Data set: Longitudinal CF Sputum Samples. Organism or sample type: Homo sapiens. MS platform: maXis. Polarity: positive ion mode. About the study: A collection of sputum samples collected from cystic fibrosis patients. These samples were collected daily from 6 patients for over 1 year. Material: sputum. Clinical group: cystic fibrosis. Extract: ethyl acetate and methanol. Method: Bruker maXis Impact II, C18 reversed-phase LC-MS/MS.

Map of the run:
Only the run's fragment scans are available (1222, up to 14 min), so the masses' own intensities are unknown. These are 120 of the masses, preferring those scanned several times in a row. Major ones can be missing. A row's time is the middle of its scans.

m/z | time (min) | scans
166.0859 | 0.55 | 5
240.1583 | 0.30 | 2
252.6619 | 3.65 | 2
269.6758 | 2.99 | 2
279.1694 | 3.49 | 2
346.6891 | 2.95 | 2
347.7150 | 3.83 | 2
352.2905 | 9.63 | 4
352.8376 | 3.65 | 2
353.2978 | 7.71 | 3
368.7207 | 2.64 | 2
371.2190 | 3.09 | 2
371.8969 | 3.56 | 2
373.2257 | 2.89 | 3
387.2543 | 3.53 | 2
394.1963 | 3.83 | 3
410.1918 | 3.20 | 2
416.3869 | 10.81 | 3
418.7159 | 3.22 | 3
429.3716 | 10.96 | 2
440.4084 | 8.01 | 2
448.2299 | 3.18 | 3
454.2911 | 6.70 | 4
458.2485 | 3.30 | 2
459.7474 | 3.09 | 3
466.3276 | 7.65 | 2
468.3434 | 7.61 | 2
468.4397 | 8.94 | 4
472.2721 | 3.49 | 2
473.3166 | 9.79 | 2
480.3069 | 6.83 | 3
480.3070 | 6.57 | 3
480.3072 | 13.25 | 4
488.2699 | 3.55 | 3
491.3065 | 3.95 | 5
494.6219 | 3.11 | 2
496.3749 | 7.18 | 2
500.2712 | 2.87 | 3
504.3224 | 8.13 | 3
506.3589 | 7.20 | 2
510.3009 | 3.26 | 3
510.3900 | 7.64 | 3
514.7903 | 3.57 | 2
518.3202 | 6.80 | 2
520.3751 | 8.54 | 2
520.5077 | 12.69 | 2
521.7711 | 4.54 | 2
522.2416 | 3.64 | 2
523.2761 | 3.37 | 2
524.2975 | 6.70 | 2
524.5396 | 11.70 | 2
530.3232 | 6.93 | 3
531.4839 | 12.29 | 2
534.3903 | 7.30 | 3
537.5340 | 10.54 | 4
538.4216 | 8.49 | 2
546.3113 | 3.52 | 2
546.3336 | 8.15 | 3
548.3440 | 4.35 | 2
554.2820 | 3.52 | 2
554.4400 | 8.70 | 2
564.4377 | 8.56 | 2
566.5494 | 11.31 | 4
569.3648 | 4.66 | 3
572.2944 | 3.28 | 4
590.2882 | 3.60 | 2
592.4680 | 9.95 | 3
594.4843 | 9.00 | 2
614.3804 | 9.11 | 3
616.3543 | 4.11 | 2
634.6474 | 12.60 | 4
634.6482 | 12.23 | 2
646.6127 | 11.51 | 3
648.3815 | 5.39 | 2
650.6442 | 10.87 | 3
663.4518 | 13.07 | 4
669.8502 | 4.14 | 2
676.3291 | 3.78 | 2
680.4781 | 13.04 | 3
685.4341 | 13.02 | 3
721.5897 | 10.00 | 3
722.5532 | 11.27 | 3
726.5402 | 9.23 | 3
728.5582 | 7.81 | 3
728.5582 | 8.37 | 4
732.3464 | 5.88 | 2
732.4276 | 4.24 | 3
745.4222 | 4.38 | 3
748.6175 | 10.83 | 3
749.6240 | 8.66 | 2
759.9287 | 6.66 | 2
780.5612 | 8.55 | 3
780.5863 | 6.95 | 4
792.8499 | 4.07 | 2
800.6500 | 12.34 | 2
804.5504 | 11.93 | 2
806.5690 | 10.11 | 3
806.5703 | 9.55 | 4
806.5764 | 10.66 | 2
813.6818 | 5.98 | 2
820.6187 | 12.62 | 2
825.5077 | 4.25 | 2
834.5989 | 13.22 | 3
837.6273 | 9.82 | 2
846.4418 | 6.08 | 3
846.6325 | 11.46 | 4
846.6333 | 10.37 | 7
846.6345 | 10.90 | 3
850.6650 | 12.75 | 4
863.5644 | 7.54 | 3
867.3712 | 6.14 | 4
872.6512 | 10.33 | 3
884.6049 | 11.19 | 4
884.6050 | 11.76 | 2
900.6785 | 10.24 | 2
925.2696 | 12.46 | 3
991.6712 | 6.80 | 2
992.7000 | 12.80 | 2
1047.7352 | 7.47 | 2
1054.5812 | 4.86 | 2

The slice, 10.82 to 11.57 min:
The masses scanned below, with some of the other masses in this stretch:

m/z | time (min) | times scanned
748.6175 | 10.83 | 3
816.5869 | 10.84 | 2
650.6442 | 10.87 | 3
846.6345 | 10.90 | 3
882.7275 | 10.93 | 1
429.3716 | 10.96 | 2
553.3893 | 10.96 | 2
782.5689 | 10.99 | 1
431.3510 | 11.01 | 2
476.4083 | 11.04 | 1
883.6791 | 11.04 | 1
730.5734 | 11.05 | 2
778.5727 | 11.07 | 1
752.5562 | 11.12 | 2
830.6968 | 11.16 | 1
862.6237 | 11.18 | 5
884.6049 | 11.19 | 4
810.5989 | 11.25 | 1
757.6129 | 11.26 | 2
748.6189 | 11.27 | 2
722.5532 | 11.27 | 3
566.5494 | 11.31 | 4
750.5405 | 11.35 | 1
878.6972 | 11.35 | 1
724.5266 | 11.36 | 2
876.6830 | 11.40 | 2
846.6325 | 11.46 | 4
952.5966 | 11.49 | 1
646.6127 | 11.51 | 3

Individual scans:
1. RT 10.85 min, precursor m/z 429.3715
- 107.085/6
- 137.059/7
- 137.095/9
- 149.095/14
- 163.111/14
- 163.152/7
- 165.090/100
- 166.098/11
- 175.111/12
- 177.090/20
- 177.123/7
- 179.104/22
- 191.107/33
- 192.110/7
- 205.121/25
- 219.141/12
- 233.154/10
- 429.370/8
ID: C29H49O2+; most likely C29H48O2 as [M+H]+. No structure assigned. Estimated probability 0.84.
Candidates for C29H48O2 [M+H]+, with the chance of each:
C=C(C)CCCC(C)CCCC(C)CCCC1(C)CCc2c(C)c(O)c(C)c(C)c2O1 (28%)
Cc1c(C)c2c(c(C)c1O)CCC(C)(CCCC(C)CCCC(C)CCC1CC1C)O2 (4%)
C=C(C)C(CCC(C)CCCC(C)C)CCC1(C)CCc2c(C)c(O)c(C)c(C)c2O1 (3%)
not listed (65%)
Peaks:
107.085: C8H11+
137.059: C8H9O2+
137.095: C9H13O+
149.095: C10H13O+
163.111: C11H15O+
165.090: C10H13O2+
166.098: C10H14O2+•
175.111: C12H15O+
177.090: C11H13O2+
191.107: C12H15O2+
205.121: C13H17O2+
233.154: C15H21O2+ loss of C14H28
429.370: C29H49O2+ precursor

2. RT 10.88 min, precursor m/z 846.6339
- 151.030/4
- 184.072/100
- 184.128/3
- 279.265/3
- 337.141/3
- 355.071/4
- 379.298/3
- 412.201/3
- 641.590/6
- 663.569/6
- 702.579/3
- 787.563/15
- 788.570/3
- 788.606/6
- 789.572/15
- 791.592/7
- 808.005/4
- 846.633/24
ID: Tentative composition C50H89NO7P+. Estimated probability 0.58.
Peaks:
787.563: C47H80O7P+ loss of C3H9N
791.592: C47H84O7P+ loss of C3H5N
846.633: C50H89NO7P+ precursor

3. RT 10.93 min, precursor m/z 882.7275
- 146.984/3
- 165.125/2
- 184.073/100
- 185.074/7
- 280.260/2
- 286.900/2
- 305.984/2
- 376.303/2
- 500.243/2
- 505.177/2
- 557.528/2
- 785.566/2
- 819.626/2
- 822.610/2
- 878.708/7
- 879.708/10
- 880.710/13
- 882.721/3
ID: Tentative composition C52H101NO7P+. Estimated probability 0.66.

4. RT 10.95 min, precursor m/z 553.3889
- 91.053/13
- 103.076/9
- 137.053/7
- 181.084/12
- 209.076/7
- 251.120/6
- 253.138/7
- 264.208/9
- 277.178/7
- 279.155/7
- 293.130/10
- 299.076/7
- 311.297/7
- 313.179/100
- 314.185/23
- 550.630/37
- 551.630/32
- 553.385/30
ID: Tentative composition C30H58NaO5S+. This scan alone may not settle the call.

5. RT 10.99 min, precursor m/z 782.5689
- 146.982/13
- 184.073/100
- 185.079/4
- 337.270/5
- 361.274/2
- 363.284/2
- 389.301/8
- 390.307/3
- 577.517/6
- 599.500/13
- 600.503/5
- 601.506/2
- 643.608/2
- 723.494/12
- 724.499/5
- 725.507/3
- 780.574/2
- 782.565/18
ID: Composition C42H82NNaO8P+; not identified further. Estimated probability 0.97. Likely class: Glycerophospholipids.
Peaks:
146.982: C2H5NaO4P+
337.270: C19H38NaO3+
389.301: C23H42NaO3+
723.494: C39H73NaO8P+ loss of C3H9N
782.565: C42H82NNaO8P+ precursor

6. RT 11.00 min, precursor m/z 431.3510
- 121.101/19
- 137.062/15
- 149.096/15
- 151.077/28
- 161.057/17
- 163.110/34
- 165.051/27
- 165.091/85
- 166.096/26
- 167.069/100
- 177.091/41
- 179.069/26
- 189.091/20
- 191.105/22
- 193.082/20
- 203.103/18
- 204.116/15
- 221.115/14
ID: Tentative composition C28H47O3+. This scan alone may not settle the call.

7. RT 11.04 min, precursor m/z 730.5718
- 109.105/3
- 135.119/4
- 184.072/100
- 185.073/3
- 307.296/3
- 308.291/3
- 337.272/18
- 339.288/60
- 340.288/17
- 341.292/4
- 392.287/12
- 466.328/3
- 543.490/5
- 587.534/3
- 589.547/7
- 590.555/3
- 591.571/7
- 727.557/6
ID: Composition C41H81NO7P+; not identified further. Estimated probability 1.00. Likely class: Glycerophospholipids.
Peaks:
337.272: C21H37O3+
339.288: C21H39O3+
543.490: C33H68O3P+ loss of C8H13NO4
591.571: C39H75O3+ loss of C2H6NO4P

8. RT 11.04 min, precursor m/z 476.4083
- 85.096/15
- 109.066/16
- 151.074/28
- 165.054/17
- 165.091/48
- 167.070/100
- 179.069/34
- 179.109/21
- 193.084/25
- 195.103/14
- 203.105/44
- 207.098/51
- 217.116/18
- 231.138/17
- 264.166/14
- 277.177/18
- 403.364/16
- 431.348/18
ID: Tentative composition C30H54NO3+. Estimated probability 0.83.
Peaks:
151.074: C9H11O2+
165.054: C9H9O3+
165.091: C10H13O2+
167.070: C9H11O3+
179.069: C10H11O3+
203.105: C13H15O2+
231.138: C15H19O2+

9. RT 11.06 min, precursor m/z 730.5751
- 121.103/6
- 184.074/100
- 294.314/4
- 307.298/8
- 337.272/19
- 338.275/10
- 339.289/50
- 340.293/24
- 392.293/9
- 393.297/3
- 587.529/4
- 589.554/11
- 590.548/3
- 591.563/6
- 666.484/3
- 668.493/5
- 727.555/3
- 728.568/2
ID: Composition C41H81NO7P+; not identified further. Estimated probability 1.00. Likely class: Glycerophospholipids.
Peaks:
307.298: C21H39O+
337.272: C21H37O3+
339.289: C21H39O3+
589.554: C39H73O3+ loss of C2H8NO4P

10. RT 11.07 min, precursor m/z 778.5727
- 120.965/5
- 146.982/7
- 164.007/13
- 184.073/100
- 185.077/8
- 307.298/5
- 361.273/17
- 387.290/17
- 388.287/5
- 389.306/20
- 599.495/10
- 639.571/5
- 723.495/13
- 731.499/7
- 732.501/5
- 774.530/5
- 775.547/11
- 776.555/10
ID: C45H81NO7P+; most likely C45H80NO7P as [M+H]+. No structure assigned. Estimated probability 0.88. Likely class: Glycerophospholipids.
Peaks:
307.298: C21H39O+
361.273: C23H37O3+
639.571: C43H75O3+ loss of C2H6NO4P

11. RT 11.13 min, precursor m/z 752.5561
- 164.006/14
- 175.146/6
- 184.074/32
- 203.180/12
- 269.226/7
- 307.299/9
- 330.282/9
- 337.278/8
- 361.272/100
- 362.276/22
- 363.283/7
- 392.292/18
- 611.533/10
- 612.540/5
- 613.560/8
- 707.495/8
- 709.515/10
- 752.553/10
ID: Tentative composition C41H80NNaO7P+. Estimated probability 0.87. Likely class: Glycerophospholipids. This ion alone may not settle the call.
Peaks:
269.226: C20H29+
307.299: C21H39O+
611.533: C39H72NaO3+ loss of C2H8NO4P
707.495: C39H73NaO7P+ loss of C2H7N
709.515: C39H75NaO7P+ loss of C2H5N
752.553: C41H80NNaO7P+ precursor

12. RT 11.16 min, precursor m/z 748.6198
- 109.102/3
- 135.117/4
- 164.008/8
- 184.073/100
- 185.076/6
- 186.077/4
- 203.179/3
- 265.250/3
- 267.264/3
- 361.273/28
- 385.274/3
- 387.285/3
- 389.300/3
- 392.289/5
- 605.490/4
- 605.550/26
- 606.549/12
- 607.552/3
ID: ether phosphatidylcholine; PC O-34:0; C42H86NO7P; [M+H]+. Sum composition; the individual chains are not resolved.
Peaks:
361.273: C23H37O3+
392.289: C20H43NO4P+
605.490: C34H70O6P+ loss of C8H17NO
605.550: C39H73O4+

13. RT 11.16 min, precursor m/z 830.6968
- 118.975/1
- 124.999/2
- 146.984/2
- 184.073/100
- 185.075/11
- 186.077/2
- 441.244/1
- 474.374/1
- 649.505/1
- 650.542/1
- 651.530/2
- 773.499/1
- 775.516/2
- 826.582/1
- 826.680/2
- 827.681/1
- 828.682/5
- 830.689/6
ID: [M+H]+ of PC O-40:1, C48H96NO7P (rule-based lipid annotation). Sum composition; the individual chains are not resolved.

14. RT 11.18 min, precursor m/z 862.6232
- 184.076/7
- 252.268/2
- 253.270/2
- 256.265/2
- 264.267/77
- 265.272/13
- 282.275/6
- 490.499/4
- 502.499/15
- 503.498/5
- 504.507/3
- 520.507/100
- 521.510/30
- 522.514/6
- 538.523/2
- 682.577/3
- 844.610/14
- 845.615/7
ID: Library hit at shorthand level: Hex2Cer 18:1;O2/16:0 | C46H87NO13 | [M+H]+.
Peaks:
252.268: C17H34N+
264.267: C18H34N+
490.499: C33H64NO+
502.499: C34H64NO+
520.507: C34H66NO2+

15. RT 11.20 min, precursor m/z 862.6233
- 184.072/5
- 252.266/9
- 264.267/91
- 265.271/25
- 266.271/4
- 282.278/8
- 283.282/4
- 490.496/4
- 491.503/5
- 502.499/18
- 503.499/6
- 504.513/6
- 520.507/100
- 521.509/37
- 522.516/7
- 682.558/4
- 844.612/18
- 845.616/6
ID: C46H87NO13, seen as [M+H]+: Hex2Cer 18:1;O2/16:0. Double-bond positions are not determined.
Peaks:
264.267: C18H34N+
282.278: C18H36NO+
490.496: C33H64NO+
502.499: C34H64NO+
504.513: C34H66NO+
520.507: C34H66NO2+
844.612: C46H86NO12+ loss of H2O

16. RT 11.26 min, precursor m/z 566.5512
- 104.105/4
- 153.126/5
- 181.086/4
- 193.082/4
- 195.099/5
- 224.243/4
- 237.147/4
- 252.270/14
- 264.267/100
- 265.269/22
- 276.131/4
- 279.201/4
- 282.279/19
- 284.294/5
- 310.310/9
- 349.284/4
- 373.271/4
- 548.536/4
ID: Cer 18:1;O2/18:0, C36H71NO3, [M+H]+; ceramide by its class-specific fragments. Double-bond positions are not determined.
Peaks:
153.126: C10H17O+
264.267: C18H34N+
282.279: C18H36NO+
284.294: C18H38NO+
310.310: C20H40NO+

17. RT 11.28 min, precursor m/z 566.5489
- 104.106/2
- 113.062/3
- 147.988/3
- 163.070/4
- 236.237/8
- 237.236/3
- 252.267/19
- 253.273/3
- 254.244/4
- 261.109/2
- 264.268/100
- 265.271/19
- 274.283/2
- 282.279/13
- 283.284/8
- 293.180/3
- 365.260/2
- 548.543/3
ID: [M+H]+ of Cer 18:1;O2/18:0, C36H71NO3 (rule-based lipid annotation). Double-bond positions are not determined.
Peaks:
236.237: C16H30N+
252.267: C17H34N+
264.268: C18H34N+
282.279: C18H36NO+

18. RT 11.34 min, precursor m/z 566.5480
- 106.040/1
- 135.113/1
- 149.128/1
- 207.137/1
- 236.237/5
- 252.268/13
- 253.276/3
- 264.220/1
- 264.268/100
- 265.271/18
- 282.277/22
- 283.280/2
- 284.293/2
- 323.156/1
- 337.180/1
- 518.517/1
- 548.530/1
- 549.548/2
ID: Fragments are those of a ceramide. Mass fits Cer 18:1;O2/18:0, C36H71NO3, as [M+H]+.
Peaks:
236.237: C16H30N+
252.268: C17H34N+
264.268: C18H34N+
282.277: C18H36NO+

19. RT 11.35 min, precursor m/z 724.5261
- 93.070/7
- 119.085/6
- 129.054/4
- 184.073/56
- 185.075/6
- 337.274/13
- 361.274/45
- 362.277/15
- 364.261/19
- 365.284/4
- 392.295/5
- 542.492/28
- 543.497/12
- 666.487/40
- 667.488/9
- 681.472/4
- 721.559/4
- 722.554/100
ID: Composition C41H75NO7P+; not identified further. Estimated probability 0.94. Likely class: Glycerophospholipids. This scan alone may not settle the call.
Peaks:
93.070: C7H9+
119.085: C9H11+
129.054: C6H9O3+
337.274: C21H37O3+
361.274: C23H37O3+
365.284: C26H37O+
392.295: C27H38NO+
542.492: C36H64NO2+ loss of C5H11O5P
666.487: C38H69NO6P+ loss of C3H6O

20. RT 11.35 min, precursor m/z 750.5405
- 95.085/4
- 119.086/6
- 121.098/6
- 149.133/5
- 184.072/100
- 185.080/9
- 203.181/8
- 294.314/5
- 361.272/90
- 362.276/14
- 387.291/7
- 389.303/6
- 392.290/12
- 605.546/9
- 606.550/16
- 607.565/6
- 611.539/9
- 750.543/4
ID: Composition C43H77NO7P+; not identified further. Estimated probability 0.96. Likely class: Glycerophospholipids.
Peaks:
95.085: C7H11+
119.086: C9H11+
185.080: C9H13O4+
294.314: C20H40N+
361.272: C23H37O3+
389.303: C25H41O3+
392.290: C20H43NO4P+
605.546: C39H73O4+ loss of C4H4NO3P
607.565: C39H75O4+ loss of C4H2NO3P
611.539: C41H71O3+ loss of C2H6NO4P
750.543: C43H77NO7P+ precursor

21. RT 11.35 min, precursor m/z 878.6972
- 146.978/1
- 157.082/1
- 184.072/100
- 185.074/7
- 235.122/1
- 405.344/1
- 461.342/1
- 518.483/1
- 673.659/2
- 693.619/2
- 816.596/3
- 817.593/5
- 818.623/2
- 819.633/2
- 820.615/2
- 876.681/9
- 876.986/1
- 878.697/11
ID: ether phosphatidylcholine; PC O-44:5; C52H96NO7P; [M+H]+.

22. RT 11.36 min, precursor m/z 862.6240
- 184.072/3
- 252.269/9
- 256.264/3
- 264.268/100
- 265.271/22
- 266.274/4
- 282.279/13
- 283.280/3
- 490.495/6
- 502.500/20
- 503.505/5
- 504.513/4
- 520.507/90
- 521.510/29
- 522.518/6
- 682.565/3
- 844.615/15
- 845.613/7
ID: C46H87NO13, seen as [M+H]+: Hex2Cer 18:1;O2/16:0. Double-bond positions are not determined.
Peaks:
252.269: C17H34N+
264.268: C18H34N+
282.279: C18H36NO+
490.495: C33H64NO+
504.513: C34H66NO+
520.507: C34H66NO2+
844.615: C46H86NO12+ loss of H2O

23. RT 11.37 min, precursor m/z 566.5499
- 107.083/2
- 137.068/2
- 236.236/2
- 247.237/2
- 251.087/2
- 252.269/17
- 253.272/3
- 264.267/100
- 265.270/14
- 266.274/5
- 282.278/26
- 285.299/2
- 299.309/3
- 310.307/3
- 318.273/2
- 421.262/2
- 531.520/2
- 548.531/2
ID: Lipid: Cer 18:1;O2/18:0 (C36H71NO3, [M+H]+).
Peaks:
252.269: C17H34N+
264.267: C18H34N+
282.278: C18H36NO+

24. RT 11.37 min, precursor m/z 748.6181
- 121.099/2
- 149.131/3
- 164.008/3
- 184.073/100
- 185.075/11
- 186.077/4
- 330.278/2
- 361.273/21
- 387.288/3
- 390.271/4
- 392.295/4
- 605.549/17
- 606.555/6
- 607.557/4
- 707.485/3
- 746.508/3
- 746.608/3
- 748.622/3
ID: [M+H]+ of PC O-34:0, C42H86NO7P (rule-based lipid annotation). Sum composition; the individual chains are not resolved.
Peaks:
361.273: C23H37O3+
605.549: C39H73O4+
748.622: C42H87NO7P+ precursor

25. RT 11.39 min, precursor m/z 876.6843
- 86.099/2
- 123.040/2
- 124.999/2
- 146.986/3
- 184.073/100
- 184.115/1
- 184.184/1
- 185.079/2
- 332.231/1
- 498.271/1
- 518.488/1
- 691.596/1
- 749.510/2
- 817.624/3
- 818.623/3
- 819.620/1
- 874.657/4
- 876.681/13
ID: C52H95NO7P+; most likely C52H94NO7P as [M+H]+. No structure assigned. Estimated probability 0.84.

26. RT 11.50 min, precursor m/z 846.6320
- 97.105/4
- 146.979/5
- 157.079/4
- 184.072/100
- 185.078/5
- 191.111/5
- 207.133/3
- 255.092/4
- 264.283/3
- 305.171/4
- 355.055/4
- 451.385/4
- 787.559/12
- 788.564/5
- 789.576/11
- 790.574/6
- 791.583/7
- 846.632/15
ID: A weak lead: PC O-42:7, C50H88NO7P, [M+H]+. This scan alone may not settle the call. Estimated probability 0.69.
Peaks:
787.559: C47H80O7P+ loss of C3H9N
789.576: C47H82O7P+ loss of C3H7N
790.574: C46H81NO7P+ loss of C4H8
846.632: C50H89NO7P+ precursor

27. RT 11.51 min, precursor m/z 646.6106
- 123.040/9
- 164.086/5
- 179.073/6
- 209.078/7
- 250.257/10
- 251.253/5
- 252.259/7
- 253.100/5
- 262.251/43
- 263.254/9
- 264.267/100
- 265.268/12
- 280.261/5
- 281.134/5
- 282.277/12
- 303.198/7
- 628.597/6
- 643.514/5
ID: ceramide; Cer 42:3;O2; C42H79NO3; [M+H]+.
Peaks:
262.251: C18H32N+
264.267: C18H34N+
282.277: C18H36NO+

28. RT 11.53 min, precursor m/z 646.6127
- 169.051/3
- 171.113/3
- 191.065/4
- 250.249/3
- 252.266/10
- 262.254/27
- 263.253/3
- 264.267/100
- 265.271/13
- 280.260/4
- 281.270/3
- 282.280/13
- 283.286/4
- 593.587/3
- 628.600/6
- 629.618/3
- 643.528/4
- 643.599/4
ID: Fragments are those of a ceramide. Mass fits Cer 18:1;O2/24:2, C42H79NO3, as [M+H]+. Double-bond positions are not determined.
Peaks:
264.267: C18H34N+
628.600: C42H78NO2+ loss of H2O

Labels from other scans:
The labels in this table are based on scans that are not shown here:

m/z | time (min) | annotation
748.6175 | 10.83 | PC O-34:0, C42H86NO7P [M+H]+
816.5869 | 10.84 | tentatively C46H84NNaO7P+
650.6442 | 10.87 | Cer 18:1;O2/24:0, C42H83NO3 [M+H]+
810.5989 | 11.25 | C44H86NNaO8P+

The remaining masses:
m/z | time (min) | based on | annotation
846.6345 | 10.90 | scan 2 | tentatively C50H89NO7P+
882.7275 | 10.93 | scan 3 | tentatively C52H101NO7P+
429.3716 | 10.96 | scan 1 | probably C29H48O2 [M+H]+
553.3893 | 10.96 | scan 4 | tentatively C30H58NaO5S+
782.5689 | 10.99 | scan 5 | C42H82NNaO8P+
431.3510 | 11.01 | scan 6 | tentatively C28H47O3+
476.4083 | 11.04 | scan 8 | tentatively C30H54NO3+
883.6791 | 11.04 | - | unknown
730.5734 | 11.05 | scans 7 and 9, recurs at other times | C41H81NO7P+ (perhaps background, or a peak's tail)
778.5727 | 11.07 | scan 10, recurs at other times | probably C45H80NO7P [M+H]+ (perhaps background, or a peak's tail)
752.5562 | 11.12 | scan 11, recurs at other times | tentatively C41H80NNaO7P+ (perhaps background, or a peak's tail)
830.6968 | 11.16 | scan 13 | PC O-40:1, C48H96NO7P [M+H]+
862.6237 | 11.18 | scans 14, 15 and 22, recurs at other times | putatively Hex2Cer 18:1;O2/16:0, C46H87NO13 [M+H]+ (perhaps background, or a peak's tail)
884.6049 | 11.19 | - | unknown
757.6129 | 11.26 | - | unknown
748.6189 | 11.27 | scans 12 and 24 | PC O-34:0, C42H86NO7P [M+H]+
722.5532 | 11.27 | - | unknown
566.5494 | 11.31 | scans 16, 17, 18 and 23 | Cer 18:1;O2/18:0, C36H71NO3 [M+H]+
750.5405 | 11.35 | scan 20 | C43H77NO7P+
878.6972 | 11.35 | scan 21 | PC O-44:5, C52H96NO7P [M+H]+
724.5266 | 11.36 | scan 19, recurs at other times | probably C41H75NO7P+ (perhaps background, or a peak's tail)
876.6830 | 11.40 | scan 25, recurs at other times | probably C52H94NO7P [M+H]+ (perhaps background, or a peak's tail)
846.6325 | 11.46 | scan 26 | tentatively PC O-42:7, C50H88NO7P [M+H]+
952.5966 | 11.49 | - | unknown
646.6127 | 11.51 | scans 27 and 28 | Cer 42:3;O2, C42H79NO3 [M+H]+